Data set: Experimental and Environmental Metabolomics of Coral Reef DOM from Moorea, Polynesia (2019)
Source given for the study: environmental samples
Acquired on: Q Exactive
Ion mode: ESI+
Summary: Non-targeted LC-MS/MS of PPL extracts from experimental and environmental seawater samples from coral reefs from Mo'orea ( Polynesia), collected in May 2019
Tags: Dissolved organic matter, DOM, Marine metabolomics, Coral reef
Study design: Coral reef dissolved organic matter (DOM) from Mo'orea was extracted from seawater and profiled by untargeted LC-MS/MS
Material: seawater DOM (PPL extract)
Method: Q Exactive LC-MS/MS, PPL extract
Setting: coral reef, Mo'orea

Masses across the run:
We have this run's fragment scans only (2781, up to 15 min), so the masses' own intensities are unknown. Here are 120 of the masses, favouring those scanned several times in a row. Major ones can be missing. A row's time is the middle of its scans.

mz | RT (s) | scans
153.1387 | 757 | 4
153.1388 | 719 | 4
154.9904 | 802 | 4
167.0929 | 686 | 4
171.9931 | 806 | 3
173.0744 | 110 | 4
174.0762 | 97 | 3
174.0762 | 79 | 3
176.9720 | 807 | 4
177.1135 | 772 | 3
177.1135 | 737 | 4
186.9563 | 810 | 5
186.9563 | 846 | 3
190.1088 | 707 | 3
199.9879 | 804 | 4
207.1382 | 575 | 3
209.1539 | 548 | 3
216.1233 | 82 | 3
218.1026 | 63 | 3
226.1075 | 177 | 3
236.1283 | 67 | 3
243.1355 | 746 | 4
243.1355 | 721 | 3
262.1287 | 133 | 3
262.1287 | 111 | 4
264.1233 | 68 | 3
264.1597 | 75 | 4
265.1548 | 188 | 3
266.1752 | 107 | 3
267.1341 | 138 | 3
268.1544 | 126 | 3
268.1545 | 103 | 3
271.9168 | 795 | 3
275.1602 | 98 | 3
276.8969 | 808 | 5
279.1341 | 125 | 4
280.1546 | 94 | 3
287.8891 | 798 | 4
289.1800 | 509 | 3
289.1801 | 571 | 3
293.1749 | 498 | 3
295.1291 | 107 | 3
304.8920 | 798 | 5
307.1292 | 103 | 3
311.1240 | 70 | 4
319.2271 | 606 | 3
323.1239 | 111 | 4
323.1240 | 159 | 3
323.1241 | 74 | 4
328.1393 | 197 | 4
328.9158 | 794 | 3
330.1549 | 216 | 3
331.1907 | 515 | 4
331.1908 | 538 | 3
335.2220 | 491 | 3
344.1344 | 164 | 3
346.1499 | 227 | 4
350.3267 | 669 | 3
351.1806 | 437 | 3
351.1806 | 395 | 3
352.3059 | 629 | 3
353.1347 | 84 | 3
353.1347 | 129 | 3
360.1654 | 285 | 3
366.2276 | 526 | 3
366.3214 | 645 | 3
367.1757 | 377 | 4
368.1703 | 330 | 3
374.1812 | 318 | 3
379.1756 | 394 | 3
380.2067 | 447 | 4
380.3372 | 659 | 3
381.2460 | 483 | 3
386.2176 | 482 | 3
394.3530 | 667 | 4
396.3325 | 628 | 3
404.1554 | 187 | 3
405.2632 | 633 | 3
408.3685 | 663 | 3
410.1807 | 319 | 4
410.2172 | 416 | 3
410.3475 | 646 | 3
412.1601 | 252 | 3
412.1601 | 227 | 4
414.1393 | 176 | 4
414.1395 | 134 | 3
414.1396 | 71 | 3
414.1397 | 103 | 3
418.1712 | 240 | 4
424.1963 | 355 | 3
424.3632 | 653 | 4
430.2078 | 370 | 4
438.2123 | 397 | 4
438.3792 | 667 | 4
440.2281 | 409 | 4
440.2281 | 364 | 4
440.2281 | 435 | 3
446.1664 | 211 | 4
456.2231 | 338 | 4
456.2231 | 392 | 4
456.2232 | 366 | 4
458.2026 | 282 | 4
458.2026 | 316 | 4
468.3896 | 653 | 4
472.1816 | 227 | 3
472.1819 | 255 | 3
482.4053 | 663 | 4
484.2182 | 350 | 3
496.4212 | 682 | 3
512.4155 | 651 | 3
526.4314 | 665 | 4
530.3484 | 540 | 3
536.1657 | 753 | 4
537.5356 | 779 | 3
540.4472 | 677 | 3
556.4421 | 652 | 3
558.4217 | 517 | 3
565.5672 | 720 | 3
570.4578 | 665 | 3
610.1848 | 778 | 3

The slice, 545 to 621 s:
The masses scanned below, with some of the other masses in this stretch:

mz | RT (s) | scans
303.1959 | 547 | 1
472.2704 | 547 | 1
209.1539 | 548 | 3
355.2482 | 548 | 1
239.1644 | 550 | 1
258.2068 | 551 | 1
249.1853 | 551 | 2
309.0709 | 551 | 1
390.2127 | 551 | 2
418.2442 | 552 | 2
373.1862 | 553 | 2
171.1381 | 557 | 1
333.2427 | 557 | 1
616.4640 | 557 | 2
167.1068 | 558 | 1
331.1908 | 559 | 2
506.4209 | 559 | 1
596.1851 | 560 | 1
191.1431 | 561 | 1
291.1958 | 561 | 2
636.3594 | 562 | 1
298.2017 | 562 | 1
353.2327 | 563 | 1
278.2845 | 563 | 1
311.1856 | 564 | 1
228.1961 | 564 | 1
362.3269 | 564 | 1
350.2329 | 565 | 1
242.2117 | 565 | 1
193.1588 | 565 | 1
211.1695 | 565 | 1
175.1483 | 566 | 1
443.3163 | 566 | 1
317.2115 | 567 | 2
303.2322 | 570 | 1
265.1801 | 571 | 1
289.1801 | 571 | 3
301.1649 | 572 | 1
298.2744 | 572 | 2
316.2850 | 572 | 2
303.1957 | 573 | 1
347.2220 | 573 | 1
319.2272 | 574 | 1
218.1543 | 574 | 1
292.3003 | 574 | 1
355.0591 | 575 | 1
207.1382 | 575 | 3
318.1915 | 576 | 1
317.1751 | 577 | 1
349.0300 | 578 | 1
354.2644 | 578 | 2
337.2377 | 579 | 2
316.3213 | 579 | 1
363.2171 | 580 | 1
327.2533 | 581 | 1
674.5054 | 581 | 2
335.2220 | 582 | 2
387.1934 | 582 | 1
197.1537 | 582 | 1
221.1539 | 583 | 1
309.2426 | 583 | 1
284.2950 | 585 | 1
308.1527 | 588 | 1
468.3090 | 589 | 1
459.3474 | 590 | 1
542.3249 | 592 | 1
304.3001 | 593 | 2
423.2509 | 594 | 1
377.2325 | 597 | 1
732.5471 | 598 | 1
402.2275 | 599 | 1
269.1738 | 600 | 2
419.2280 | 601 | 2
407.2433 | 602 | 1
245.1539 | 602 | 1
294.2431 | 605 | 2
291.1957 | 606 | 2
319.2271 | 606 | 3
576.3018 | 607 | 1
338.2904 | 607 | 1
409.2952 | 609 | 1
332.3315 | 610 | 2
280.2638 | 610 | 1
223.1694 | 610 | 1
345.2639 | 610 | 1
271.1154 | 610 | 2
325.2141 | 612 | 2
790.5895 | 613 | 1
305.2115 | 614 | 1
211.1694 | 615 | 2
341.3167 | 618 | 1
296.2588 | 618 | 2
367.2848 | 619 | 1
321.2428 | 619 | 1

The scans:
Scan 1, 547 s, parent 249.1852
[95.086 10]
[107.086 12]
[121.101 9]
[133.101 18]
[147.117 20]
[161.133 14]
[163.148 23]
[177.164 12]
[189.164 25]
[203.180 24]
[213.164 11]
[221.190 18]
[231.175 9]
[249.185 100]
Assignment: Composition C16H25O2+; not identified further. Estimated probability 1.00.
Peak assignments:
95.086 C7H11+ (C9H14O2 lost)
107.086 C8H11+ (C8H14O2 lost)
121.101 C9H13+ (C7H12O2 lost)
147.117 C11H15+ (C5H10O2 lost)
161.133 C12H17+ (C4H8O2 lost)
163.148 C12H19+ (C4H6O2 lost)
177.164 C13H21+ (C3H4O2 lost)
189.164 C14H21+ (C2H4O2 lost)
203.180 C15H23+ (CH2O2 lost)
213.164 C16H21+ (2 H2O lost)
221.190 C15H25O+ (CO lost)
231.175 C16H23O+ (H2O lost)
249.185 C16H25O2+ precursor

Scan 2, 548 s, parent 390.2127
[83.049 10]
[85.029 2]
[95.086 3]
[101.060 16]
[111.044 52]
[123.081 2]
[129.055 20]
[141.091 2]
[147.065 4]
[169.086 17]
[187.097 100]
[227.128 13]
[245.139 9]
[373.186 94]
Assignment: Composition C18H32NO8+; not identified further. Estimated probability 1.00. Likely class: Carboxylic acids and derivatives.
Peak assignments:
83.049 C5H7O+
101.060 C5H9O2+
111.044 C6H7O2+
129.055 C6H9O3+
147.065 C6H11O4+
169.086 C9H13O3+
187.097 C9H15O4+
227.128 C12H19O4+ (C6H13NO4 lost)
245.139 C12H21O5+ (C6H11NO3 lost)
373.186 C18H29O8+ (NH3 lost)

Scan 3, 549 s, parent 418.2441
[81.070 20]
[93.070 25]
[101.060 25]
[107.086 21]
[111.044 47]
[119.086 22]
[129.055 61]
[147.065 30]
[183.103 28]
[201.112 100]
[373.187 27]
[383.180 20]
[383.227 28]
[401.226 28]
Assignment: Composition C20H36NO8+; not identified further. Estimated probability 1.00.
Peak assignments:
81.070 C6H9+
93.070 C7H9+
101.060 C5H9O2+
107.086 C8H11+
111.044 C6H7O2+
119.086 C9H11+
129.055 C6H9O3+
147.065 C6H11O4+
183.103 C10H15O3+
201.112 C10H17O4+
373.187 C18H29O8+ (C2H7N lost)

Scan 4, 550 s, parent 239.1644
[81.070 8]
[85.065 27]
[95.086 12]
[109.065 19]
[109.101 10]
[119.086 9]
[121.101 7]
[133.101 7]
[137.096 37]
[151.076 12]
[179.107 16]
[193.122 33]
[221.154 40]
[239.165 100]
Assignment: C14H23O3+; most likely C14H22O3 as [M+H]+. No structure assigned. Estimated probability 0.97.
Peak assignments:
81.070 C6H9+ (C8H14O3 lost)
85.065 C5H9O+ (C9H14O2 lost)
95.086 C7H11+ (C7H12O3 lost)
109.065 C7H9O+ (C7H14O2 lost)
109.101 C8H13+ (C6H10O3 lost)
119.086 C9H11+ (C5H12O3 lost)
121.101 C9H13+ (C5H10O3 lost)
137.096 C9H13O+ (C5H10O2 lost)
151.076 C9H11O2+ (C5H12O lost)
179.107 C11H15O2+ (C3H8O lost)
193.122 C12H17O2+ (C2H6O lost)
221.154 C14H21O2+ (H2O lost)
239.165 C14H23O3+ precursor

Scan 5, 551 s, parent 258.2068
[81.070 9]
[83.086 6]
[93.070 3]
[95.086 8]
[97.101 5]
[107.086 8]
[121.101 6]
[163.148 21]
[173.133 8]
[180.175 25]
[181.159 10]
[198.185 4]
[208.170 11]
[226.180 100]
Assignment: Composition C14H28NO3+; not identified further. Estimated probability 1.00.
Peak assignments:
81.070 C6H9+ (C8H19NO3 lost)
83.086 C6H11+ (C8H17NO3 lost)
95.086 C7H11+ (C7H17NO3 lost)
97.101 C7H13+ (C7H15NO3 lost)
107.086 C8H11+
121.101 C9H13+
163.148 C12H19+
173.133 C13H17+
180.175 C12H22N+ (C2H6O3 lost)
181.159 C12H21O+ (C2H7NO2 lost)
208.170 C13H22NO+
226.180 C13H24NO2+ (CH4O lost)

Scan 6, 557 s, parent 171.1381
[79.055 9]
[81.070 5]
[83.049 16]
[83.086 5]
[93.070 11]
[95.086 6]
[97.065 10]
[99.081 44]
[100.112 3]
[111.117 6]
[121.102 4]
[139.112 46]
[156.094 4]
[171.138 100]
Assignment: Composition C10H19O2+; not identified further. Possibly formed in the source. Estimated probability 1.00.
Peak assignments:
79.055 C6H7+
81.070 C6H9+ (C4H10O2 lost)
83.049 C5H7O+ (C5H12O lost)
83.086 C6H11+ (C4H8O2 lost)
93.070 C7H9+
95.086 C7H11+ (C3H8O2 lost)
97.065 C6H9O+ (C4H10O lost)
99.081 C6H11O+ (C4H8O lost)
111.117 C8H15+ (C2H4O2 lost)
121.102 C9H13+
139.112 C9H15O+ (CH4O lost)
171.138 C10H19O2+ precursor

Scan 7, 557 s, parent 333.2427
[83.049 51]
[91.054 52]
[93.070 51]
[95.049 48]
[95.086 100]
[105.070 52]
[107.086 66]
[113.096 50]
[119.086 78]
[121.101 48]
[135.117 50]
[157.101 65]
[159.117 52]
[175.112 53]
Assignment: Composition C21H33O3+; not identified further. Estimated probability 1.00.
Peak assignments:
83.049 C5H7O+
91.054 C7H7+
93.070 C7H9+
95.049 C6H7O+
95.086 C7H11+
105.070 C8H9+
107.086 C8H11+
113.096 C7H13O+
119.086 C9H11+
121.101 C9H13+
135.117 C10H15+ (C11H18O3 lost)
157.101 C12H13+ (C9H20O3 lost)
159.117 C12H15+ (C9H18O3 lost)
175.112 C12H15O+ (C9H18O2 lost)

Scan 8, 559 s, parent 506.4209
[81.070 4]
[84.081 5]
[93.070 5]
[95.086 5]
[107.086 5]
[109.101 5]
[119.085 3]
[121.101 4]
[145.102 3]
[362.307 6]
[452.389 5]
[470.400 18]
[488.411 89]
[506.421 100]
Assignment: Composition C31H56NO4+; not identified further. Estimated probability 0.90.
Peak assignments:
81.070 C6H9+
84.081 C5H10N+
93.070 C7H9+
95.086 C7H11+
107.086 C8H11+
109.101 C8H13+
121.101 C9H13+
452.389 C31H50NO+ (3 H2O lost)
470.400 C31H52NO2+ (2 H2O lost)
488.411 C31H54NO3+ (H2O lost)
506.421 C31H56NO4+ precursor

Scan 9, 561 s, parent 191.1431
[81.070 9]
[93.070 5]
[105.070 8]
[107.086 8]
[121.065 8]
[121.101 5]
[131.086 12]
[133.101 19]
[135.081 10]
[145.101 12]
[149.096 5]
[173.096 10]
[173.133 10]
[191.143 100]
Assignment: Composition C13H19O+; not identified further. Estimated probability 1.00.
Peak assignments:
81.070 C6H9+ (C7H10O lost)
93.070 C7H9+ (C6H10O lost)
105.070 C8H9+ (C5H10O lost)
107.086 C8H11+ (C5H8O lost)
121.065 C8H9O+ (C5H10 lost)
121.101 C9H13+ (C4H6O lost)
131.086 C10H11+ (C3H8O lost)
135.081 C9H11O+ (C4H8 lost)
149.096 C10H13O+ (C3H6 lost)
173.133 C13H17+ (H2O lost)
191.143 C13H19O+ precursor

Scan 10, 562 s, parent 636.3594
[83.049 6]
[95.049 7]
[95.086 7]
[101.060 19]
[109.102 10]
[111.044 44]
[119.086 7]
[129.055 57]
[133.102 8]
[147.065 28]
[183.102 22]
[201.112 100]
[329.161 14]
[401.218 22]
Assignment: Tentative composition C30H54NO13+. Estimated probability 0.56.
Peak assignments:
83.049 C5H7O+
95.049 C6H7O+
95.086 C7H11+
101.060 C5H9O2+
109.102 C8H13+
111.044 C6H7O2+
119.086 C9H11+
129.055 C6H9O3+
147.065 C6H11O4+
183.102 C10H15O3+
201.112 C10H17O4+
329.161 C16H25O7+
401.218 C20H33O8+

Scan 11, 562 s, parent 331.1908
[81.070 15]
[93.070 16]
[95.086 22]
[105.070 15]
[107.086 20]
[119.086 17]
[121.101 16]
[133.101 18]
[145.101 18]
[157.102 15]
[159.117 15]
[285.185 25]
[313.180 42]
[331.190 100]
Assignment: Composition C20H27O4+; not identified further. Estimated probability 1.00.
Peak assignments:
81.070 C6H9+
93.070 C7H9+
95.086 C7H11+
105.070 C8H9+
107.086 C8H11+
119.086 C9H11+
121.101 C9H13+
157.102 C12H13+ (C8H14O4 lost)
159.117 C12H15+ (C8H12O4 lost)
285.185 C19H25O2+ (CH2O2 lost)
313.180 C20H25O3+ (H2O lost)
331.190 C20H27O4+ precursor

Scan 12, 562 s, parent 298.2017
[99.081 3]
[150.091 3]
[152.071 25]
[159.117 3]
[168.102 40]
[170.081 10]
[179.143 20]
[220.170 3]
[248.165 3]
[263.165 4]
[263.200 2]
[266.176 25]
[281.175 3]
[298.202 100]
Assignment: Composition C16H28NO4+; not identified further. Estimated probability 0.99.
Peak assignments:
99.081 C6H11O+ (C10H17NO3 lost)
150.091 C9H12NO+ (C7H16O3 lost)
152.071 C8H10NO2+ (C8H18O2 lost)
159.117 C12H15+
168.102 C9H14NO2+ (C7H14O2 lost)
170.081 C8H12NO3+ (C8H16O lost)
179.143 C12H19O+ (C4H9NO3 lost)
220.170 C14H22NO+ (C2H6O3 lost)
248.165 C15H22NO2+
263.165 C16H23O3+ (H2O + NH3 lost)
266.176 C15H24NO3+ (CH4O lost)
281.175 C16H25O4+ (NH3 lost)
298.202 C16H28NO4+ precursor

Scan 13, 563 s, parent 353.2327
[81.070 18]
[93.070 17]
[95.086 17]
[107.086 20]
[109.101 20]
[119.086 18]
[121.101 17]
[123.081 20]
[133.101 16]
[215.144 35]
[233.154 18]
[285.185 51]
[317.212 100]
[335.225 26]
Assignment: Composition C20H33O5+; not identified further. Estimated probability 1.00.
Peak assignments:
81.070 C6H9+
93.070 C7H9+
95.086 C7H11+
107.086 C8H11+
109.101 C8H13+
119.086 C9H11+
121.101 C9H13+
123.081 C8H11O+
233.154 C15H21O2+ (C5H12O3 lost)
285.185 C19H25O2+
317.212 C20H29O3+ (2 H2O lost)

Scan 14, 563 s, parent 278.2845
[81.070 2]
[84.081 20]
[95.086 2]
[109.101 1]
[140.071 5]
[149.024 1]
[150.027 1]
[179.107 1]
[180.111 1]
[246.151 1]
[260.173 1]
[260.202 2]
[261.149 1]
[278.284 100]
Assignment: C19H36N+; most likely C19H35N as [M+H]+. No structure assigned. Estimated probability 0.77.
Peak assignments:
81.070 C6H9+ (C13H27N lost)
84.081 C5H10N+ (C14H26 lost)
95.086 C7H11+ (C12H25N lost)
109.101 C8H13+ (C11H23N lost)
278.284 C19H36N+ precursor

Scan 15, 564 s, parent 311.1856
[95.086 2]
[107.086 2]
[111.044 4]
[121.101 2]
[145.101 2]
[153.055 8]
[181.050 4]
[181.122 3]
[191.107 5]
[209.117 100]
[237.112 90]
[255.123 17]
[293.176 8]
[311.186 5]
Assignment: C17H27O5+; most likely C17H26O5 as [M+H]+. No structure assigned. Estimated probability 0.86.
Peak assignments:
111.044 C6H7O2+
153.055 C8H9O3+ (C9H18O2 lost)
181.050 C9H9O4+ (C8H18O lost)
191.107 C12H15O2+ (C5H12O3 lost)
209.117 C12H17O3+ (C5H10O2 lost)
237.112 C13H17O4+ (C4H10O lost)
255.123 C13H19O5+ (C4H8 lost)
293.176 C17H25O4+ (H2O lost)
311.186 C17H27O5+ precursor

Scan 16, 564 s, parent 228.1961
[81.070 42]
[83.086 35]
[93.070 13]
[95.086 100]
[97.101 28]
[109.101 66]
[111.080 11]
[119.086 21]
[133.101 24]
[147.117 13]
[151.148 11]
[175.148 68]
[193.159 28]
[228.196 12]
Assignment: Composition C13H26NO2+; not identified further. Estimated probability 1.00.
Peak assignments:
81.070 C6H9+ (C7H17NO2 lost)
83.086 C6H11+ (C7H15NO2 lost)
93.070 C7H9+
95.086 C7H11+ (C6H15NO2 lost)
97.101 C7H13+ (C6H13NO2 lost)
109.101 C8H13+ (C5H13NO2 lost)
111.080 C7H11O+ (C6H15NO lost)
119.086 C9H11+
147.117 C11H15+
151.148 C11H19+ (C2H7NO2 lost)
175.148 C13H19+ (2 H2O + NH3 lost)
193.159 C13H21O+ (H2O + NH3 lost)
228.196 C13H26NO2+ precursor

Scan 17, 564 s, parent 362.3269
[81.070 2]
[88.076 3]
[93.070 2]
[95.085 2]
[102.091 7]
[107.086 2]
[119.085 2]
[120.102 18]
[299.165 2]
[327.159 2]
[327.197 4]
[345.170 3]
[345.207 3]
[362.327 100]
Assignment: C20H44NO4+; most likely C20H44NO4 as [M]+. No structure assigned. Estimated probability 0.94.
Peak assignments:
81.070 C6H9+
88.076 C4H10NO+
93.070 C7H9+
95.085 C7H11+
102.091 C5H12NO+
107.086 C8H11+
119.085 C9H11+
120.102 C5H14NO2+
362.327 C20H44NO4+ precursor

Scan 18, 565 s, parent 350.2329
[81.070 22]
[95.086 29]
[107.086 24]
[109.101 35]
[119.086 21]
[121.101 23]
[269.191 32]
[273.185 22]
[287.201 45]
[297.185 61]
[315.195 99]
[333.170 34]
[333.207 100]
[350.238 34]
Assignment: C20H32NO4+; most likely C20H28O4 as [M+NH4]+. No structure assigned. Estimated probability 0.95.
Peak assignments:
81.070 C6H9+
95.086 C7H11+
107.086 C8H11+
109.101 C8H13+
119.086 C9H11+
121.101 C9H13+
269.191 C19H25O+
273.185 C18H25O2+ (C2H7NO2 lost)
287.201 C19H27O2+ (CH5NO2 lost)
297.185 C20H25O2+ (2 H2O + NH3 lost)
315.195 C20H27O3+ (H2O + NH3 lost)
333.207 C20H29O4+ (NH3 lost)

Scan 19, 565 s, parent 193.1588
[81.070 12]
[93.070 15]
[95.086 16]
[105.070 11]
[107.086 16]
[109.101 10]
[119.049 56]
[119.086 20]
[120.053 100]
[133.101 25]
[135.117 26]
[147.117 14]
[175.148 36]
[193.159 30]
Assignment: Composition C13H21O+; not identified further. Possibly formed in the source. Estimated probability 1.00.
Peak assignments:
81.070 C6H9+ (C7H12O lost)
93.070 C7H9+ (C6H12O lost)
95.086 C7H11+ (C6H10O lost)
105.070 C8H9+ (C5H12O lost)
107.086 C8H11+ (C5H10O lost)
109.101 C8H13+ (C5H8O lost)
119.086 C9H11+ (C4H10O lost)
135.117 C10H15+ (C3H6O lost)
147.117 C11H15+ (C2H6O lost)
175.148 C13H19+ (H2O lost)
193.159 C13H21O+ precursor

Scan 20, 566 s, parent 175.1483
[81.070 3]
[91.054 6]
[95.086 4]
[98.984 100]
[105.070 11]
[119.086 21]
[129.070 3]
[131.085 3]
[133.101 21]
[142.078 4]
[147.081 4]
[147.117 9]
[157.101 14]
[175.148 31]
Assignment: Composition C13H19+; not identified further.

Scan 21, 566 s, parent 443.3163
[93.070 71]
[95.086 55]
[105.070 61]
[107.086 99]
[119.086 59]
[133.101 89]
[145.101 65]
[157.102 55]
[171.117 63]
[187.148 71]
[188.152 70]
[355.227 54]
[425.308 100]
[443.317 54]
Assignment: C28H43O4+; most likely C28H42O4 as [M+H]+. No structure assigned. Estimated probability 0.86.
Peak assignments:
93.070 C7H9+
95.086 C7H11+
105.070 C8H9+
107.086 C8H11+
119.086 C9H11+
157.102 C12H13+
171.117 C13H15+
187.148 C14H19+
355.227 C23H31O3+ (C5H12O lost)
443.317 C28H43O4+ precursor

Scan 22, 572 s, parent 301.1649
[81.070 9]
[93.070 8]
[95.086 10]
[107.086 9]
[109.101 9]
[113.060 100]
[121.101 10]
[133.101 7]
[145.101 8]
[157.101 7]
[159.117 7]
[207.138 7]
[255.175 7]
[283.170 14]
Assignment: C15H25O6+; most likely C15H24O6 as [M+H]+. No structure assigned. A better scan would help confirm this. Estimated probability 0.82.
Peak assignments:
81.070 C6H9+
93.070 C7H9+
95.086 C7H11+
107.086 C8H11+ (C7H14O6 lost)
109.101 C8H13+ (C7H12O6 lost)
113.060 C6H9O2+ (C9H16O4 lost)
121.101 C9H13+ (C6H12O6 lost)
157.101 C12H13+
159.117 C12H15+
207.138 C13H19O2+ (C2H6O4 lost)

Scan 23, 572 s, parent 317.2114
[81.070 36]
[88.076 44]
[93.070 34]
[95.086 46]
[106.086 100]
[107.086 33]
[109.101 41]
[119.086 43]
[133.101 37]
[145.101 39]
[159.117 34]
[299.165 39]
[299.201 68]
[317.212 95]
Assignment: C20H29O3+; most likely C20H28O3 as [M+H]+. No structure assigned. Estimated probability 0.71.
Peak assignments:
81.070 C6H9+
93.070 C7H9+
95.086 C7H11+
107.086 C8H11+
109.101 C8H13+
119.086 C9H11+ (C11H18O3 lost)
159.117 C12H15+ (C8H14O3 lost)
299.201 C20H27O2+ (H2O lost)
317.212 C20H29O3+ precursor

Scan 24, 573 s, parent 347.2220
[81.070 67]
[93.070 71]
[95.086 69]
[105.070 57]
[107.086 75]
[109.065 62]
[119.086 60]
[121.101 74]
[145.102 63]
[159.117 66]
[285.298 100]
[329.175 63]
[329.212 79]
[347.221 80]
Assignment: C21H31O4+; most likely C21H30O4 as [M+H]+. No structure assigned. Estimated probability 0.92.
Ranked candidates for C21H30O4 [M+H]+:
Corticosterone, CC12CCC(=O)C=C1CCC1C2C(O)CC2(C)C(C(=O)CO)CCC12 0.12
CC1=CC2(C)OCC(C)=C2CCC(C(=O)O)=CCCC2(C)OC2CC1 0.05
COC(=O)C1=CCCC(C)=CCCC(C)=CC2OCC(C)=C2CC1O 0.04
something else 0.79
Peak assignments:
81.070 C6H9+
93.070 C7H9+
95.086 C7H11+
105.070 C8H9+
107.086 C8H11+
109.065 C7H9O+
119.086 C9H11+
121.101 C9H13+
159.117 C12H15+ (C9H16O4 lost)
329.212 C21H29O3+ (H2O lost)
347.221 C21H31O4+ precursor

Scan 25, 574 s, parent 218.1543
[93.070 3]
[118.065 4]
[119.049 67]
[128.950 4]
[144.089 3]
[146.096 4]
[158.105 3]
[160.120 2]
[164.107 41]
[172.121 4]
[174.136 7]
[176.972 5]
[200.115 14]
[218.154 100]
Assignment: C14H20NO+; most likely C14H19NO as [M+H]+. No structure assigned. A better scan would help confirm this. Estimated probability 0.84.
Ranked candidates for C14H19NO [M+H]+:
N-hex-5-enyl-4-methylbenzamide, C=CCCCCNC(=O)c1ccc(C)cc1 0.30
N-but-3-en-2-yl-N-ethyl-4-methylbenzamide, C=CC(C)N(CC)C(=O)c1ccc(C)cc1 0.03
something else 0.67
Peak assignments:
118.065 C8H8N+ (C6H12O lost)
119.049 C8H7O+ (C6H13N lost)
146.096 C10H12N+ (C4H8O lost)
164.107 C10H14NO+ (C4H6 lost)
218.154 C14H20NO+ precursor

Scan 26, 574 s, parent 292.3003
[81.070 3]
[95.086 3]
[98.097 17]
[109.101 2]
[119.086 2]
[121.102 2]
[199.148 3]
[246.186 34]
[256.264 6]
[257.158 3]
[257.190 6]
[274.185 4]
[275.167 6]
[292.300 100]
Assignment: Composition C20H38N+; not identified further. A better scan would help confirm this.

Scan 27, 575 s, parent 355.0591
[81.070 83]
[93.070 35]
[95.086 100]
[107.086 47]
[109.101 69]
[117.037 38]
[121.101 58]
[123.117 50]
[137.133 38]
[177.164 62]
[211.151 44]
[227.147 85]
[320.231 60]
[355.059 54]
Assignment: By mass alone: 137.133 C10H17+, 123.117 C9H15+, 121.101 C9H13+, 109.101 C8H13+, 107.086 C8H11+, 95.086 C7H11+, 93.070 C7H9+, 81.070 C6H9+. No formula scored well. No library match.

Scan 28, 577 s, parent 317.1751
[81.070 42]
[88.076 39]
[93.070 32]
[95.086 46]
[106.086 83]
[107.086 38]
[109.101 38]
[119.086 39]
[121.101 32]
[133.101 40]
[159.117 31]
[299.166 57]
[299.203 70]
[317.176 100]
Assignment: Composition C19H25O4+; not identified further. Estimated probability 0.93.
Peak assignments:
81.070 C6H9+
93.070 C7H9+
95.086 C7H11+
107.086 C8H11+
109.101 C8H13+
119.086 C9H11+ (C10H14O4 lost)
121.101 C9H13+ (C10H12O4 lost)
159.117 C12H15+ (C7H10O4 lost)
317.176 C19H25O4+ precursor

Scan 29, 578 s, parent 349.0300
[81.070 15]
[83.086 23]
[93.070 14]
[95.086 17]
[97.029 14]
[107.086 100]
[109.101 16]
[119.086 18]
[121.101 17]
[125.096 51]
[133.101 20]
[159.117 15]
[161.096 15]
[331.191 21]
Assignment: By mass alone: 125.096 C8H13O+, 121.101 C9H13+, 119.086 C9H11+, 109.101 C8H13+, 107.086 C8H11+, 97.029 C5H5O2+, 95.086 C7H11+, 93.070 C7H9+, 83.086 C6H11+, 81.070 C6H9+. Formula candidates: C14H14BrN4O2+ 0.16. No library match.

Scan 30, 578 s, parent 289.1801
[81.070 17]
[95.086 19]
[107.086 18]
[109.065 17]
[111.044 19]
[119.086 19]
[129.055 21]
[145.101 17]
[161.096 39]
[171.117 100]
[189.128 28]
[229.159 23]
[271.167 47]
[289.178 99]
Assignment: Losses from the precursor: C2H4O2 to 229.159. By mass alone: 171.117 C13H15+, 129.055 C6H9O3+, 119.086 C9H11+, 111.044 C6H7O2+, 109.065 C7H9O+, 107.086 C8H11+, 95.086 C7H11+, 81.070 C6H9+. No formula scored well. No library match.

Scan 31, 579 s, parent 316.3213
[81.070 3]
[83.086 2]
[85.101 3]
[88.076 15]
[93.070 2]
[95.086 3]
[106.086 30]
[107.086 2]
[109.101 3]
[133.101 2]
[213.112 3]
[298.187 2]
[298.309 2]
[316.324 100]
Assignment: Formula candidates: C19H42NO2+ 0.90. If right, neutral C19H41NO2, [M+H]+. Under C19H42NO2+: fragments: 109.101 C8H13+, 107.086 C8H11+, 106.086 C4H12NO2+, 95.086 C7H11+, 93.070 C7H9+, 88.076 C4H10NO+, 85.101 C6H13+, 83.086 C6H11+, 81.070 C6H9+. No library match.

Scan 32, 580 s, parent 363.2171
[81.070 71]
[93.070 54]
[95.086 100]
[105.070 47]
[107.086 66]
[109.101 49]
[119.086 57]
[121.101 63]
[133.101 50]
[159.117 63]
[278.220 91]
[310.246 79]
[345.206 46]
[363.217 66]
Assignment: C21H31O5+; most likely C21H30O5 as [M+H]+. No structure assigned. Estimated probability 0.85.
Peak assignments:
81.070 C6H9+
93.070 C7H9+
95.086 C7H11+
105.070 C8H9+
107.086 C8H11+
109.101 C8H13+
119.086 C9H11+
121.101 C9H13+
159.117 C12H15+
345.206 C21H29O4+ (H2O lost)
363.217 C21H31O5+ precursor

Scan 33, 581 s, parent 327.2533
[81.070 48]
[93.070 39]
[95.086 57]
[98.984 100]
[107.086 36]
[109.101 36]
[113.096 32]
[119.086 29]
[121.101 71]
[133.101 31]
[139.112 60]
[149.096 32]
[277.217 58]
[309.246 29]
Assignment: C19H35O4+; most likely C19H34O4 as [M+H]+. No structure assigned. Estimated probability 0.91.
Peak assignments:
81.070 C6H9+
93.070 C7H9+
95.086 C7H11+
107.086 C8H11+
109.101 C8H13+
113.096 C7H13O+
119.086 C9H11+
121.101 C9H13+
139.112 C9H15O+ (C10H20O3 lost)
149.096 C10H13O+
277.217 C18H29O2+

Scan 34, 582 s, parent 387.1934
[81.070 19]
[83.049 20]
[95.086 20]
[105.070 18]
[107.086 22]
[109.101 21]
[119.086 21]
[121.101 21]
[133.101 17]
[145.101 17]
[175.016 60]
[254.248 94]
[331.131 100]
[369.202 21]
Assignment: Losses from the precursor: C4H8 to 331.131. By mass alone: 121.101 C9H13+, 119.086 C9H11+, 109.101 C8H13+, 107.086 C8H11+, 105.070 C8H9+, 95.086 C7H11+, 83.049 C5H7O+, 81.070 C6H9+. No formula scored well. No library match.

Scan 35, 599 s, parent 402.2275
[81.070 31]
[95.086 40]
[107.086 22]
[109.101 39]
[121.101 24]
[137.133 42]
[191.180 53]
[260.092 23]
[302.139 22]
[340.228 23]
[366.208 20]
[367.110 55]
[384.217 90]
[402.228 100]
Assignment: C23H32NO5+; most likely C23H31NO5 as [M+H]+. No structure assigned. Estimated probability 0.84.
Peak assignments:
81.070 C6H9+
95.086 C7H11+
107.086 C8H11+
109.101 C8H13+
121.101 C9H13+
137.133 C10H17+
191.180 C14H23+
260.092 C14H14NO4+ (C9H18O lost)
302.139 C17H20NO4+ (C6H12O lost)
340.228 C22H30NO2+ (CH2O3 lost)
366.208 C23H28NO3+ (2 H2O lost)
384.217 C23H30NO4+ (H2O lost)
402.228 C23H32NO5+ precursor

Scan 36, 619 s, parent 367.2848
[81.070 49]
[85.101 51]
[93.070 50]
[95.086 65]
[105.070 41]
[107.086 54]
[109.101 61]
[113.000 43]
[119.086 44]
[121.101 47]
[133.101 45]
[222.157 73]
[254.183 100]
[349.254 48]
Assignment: Tentative composition C22H39O4+. Estimated probability 0.72.
Peak assignments:
81.070 C6H9+
85.101 C6H13+
93.070 C7H9+
95.086 C7H11+
105.070 C8H9+
107.086 C8H11+
109.101 C8H13+
119.086 C9H11+
121.101 C9H13+

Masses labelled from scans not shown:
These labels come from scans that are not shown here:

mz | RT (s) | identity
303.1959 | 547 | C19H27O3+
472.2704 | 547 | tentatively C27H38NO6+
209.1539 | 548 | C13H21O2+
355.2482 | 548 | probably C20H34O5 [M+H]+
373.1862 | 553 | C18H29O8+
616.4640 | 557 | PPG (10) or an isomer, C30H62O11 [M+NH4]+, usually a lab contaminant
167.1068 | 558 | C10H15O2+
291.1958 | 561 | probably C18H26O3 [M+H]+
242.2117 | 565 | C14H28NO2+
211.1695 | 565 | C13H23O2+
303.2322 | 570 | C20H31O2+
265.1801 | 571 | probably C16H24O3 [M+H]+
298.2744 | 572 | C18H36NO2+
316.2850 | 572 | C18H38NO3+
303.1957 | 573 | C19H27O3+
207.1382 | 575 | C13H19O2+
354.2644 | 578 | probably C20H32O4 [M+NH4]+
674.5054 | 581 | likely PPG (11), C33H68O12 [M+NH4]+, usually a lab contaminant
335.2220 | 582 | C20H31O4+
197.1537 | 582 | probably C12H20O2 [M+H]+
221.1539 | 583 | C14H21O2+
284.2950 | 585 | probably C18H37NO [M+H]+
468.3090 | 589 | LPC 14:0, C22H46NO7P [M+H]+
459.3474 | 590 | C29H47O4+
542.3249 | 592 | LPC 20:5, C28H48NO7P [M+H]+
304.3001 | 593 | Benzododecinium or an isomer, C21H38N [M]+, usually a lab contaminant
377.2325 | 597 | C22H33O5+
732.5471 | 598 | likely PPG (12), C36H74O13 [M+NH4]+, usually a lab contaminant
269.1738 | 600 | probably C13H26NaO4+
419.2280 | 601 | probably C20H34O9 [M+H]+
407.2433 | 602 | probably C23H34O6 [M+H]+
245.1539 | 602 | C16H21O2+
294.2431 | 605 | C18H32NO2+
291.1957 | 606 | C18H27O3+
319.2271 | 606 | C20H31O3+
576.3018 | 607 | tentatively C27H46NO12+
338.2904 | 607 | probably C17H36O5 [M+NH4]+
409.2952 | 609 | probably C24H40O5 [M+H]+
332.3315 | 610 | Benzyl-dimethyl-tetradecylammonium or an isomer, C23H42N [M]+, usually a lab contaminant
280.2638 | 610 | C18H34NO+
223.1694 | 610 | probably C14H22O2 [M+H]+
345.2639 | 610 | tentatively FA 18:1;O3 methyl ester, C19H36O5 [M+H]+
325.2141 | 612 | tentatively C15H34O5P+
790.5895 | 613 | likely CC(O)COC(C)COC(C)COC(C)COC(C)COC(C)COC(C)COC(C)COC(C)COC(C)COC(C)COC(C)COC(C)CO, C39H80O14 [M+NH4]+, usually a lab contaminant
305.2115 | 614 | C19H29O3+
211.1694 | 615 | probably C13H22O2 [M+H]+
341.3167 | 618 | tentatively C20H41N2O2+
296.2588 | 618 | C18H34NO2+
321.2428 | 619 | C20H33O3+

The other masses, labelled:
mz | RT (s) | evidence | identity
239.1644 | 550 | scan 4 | probably C14H22O3 [M+H]+
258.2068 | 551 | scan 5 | C14H28NO3+
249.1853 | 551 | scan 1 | C16H25O2+
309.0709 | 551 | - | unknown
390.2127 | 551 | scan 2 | C18H32NO8+
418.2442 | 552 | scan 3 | C20H36NO8+
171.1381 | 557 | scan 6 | C10H19O2+
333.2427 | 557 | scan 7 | C21H33O3+
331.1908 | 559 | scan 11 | C20H27O4+
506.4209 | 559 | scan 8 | C31H56NO4+
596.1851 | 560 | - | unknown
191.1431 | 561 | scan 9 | C13H19O+
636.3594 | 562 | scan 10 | tentatively C30H54NO13+
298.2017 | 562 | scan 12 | C16H28NO4+
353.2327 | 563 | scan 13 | C20H33O5+
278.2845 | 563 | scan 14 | probably C19H35N [M+H]+
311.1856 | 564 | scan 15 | probably C17H26O5 [M+H]+
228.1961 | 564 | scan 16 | C13H26NO2+
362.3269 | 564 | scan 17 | probably C20H44NO4 [M]+
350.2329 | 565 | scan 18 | probably C20H28O4 [M+NH4]+
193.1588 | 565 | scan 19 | C13H21O+
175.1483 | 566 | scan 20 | probably C13H19+
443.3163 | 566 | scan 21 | probably C28H42O4 [M+H]+
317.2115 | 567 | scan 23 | probably C20H28O3 [M+H]+
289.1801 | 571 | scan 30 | unknown
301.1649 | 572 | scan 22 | probably C15H24O6 [M+H]+
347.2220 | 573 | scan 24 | probably C21H30O4 [M+H]+
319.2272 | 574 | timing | probably [M+H-H2O]+ of the molecule that gives 354.2644 (C20H32O4)
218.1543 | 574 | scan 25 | probably C14H19NO [M+H]+
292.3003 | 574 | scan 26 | probably C20H38N+
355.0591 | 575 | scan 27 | unknown
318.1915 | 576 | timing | probably [M+NH4]+ of the molecule that gives 301.1649 (C15H24O6)
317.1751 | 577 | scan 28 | C19H25O4+
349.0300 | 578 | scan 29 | unknown
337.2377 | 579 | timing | probably [M+H]+ of the molecule that gives 354.2644 (C20H32O4)
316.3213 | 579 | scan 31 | unknown
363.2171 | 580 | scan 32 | probably C21H30O5 [M+H]+
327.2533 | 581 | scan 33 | probably C19H34O4 [M+H]+
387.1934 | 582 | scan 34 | unknown
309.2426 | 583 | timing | probably [M+H-H2O]+ of the molecule that gives 327.2533 (C19H34O4)
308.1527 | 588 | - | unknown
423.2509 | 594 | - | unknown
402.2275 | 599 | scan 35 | probably C23H31NO5 [M+H]+
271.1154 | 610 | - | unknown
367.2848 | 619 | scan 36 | tentatively C22H39O4+

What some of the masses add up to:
- At 572 s, 2 masses probably come from one molecule, C15H24O6: 301.1649 [M+H]+ and 318.1915 [M+NH4]+.
- At 578 s, 3 masses probably come from one molecule, C20H32O4: 354.2644 [M+NH4]+, 337.2377 [M+H]+ and 319.2272 [M+H-H2O]+.
- At 581 s, 2 masses probably come from one molecule, C19H34O4: 327.2533 [M+H]+ and 309.2426 [M+H-H2O]+.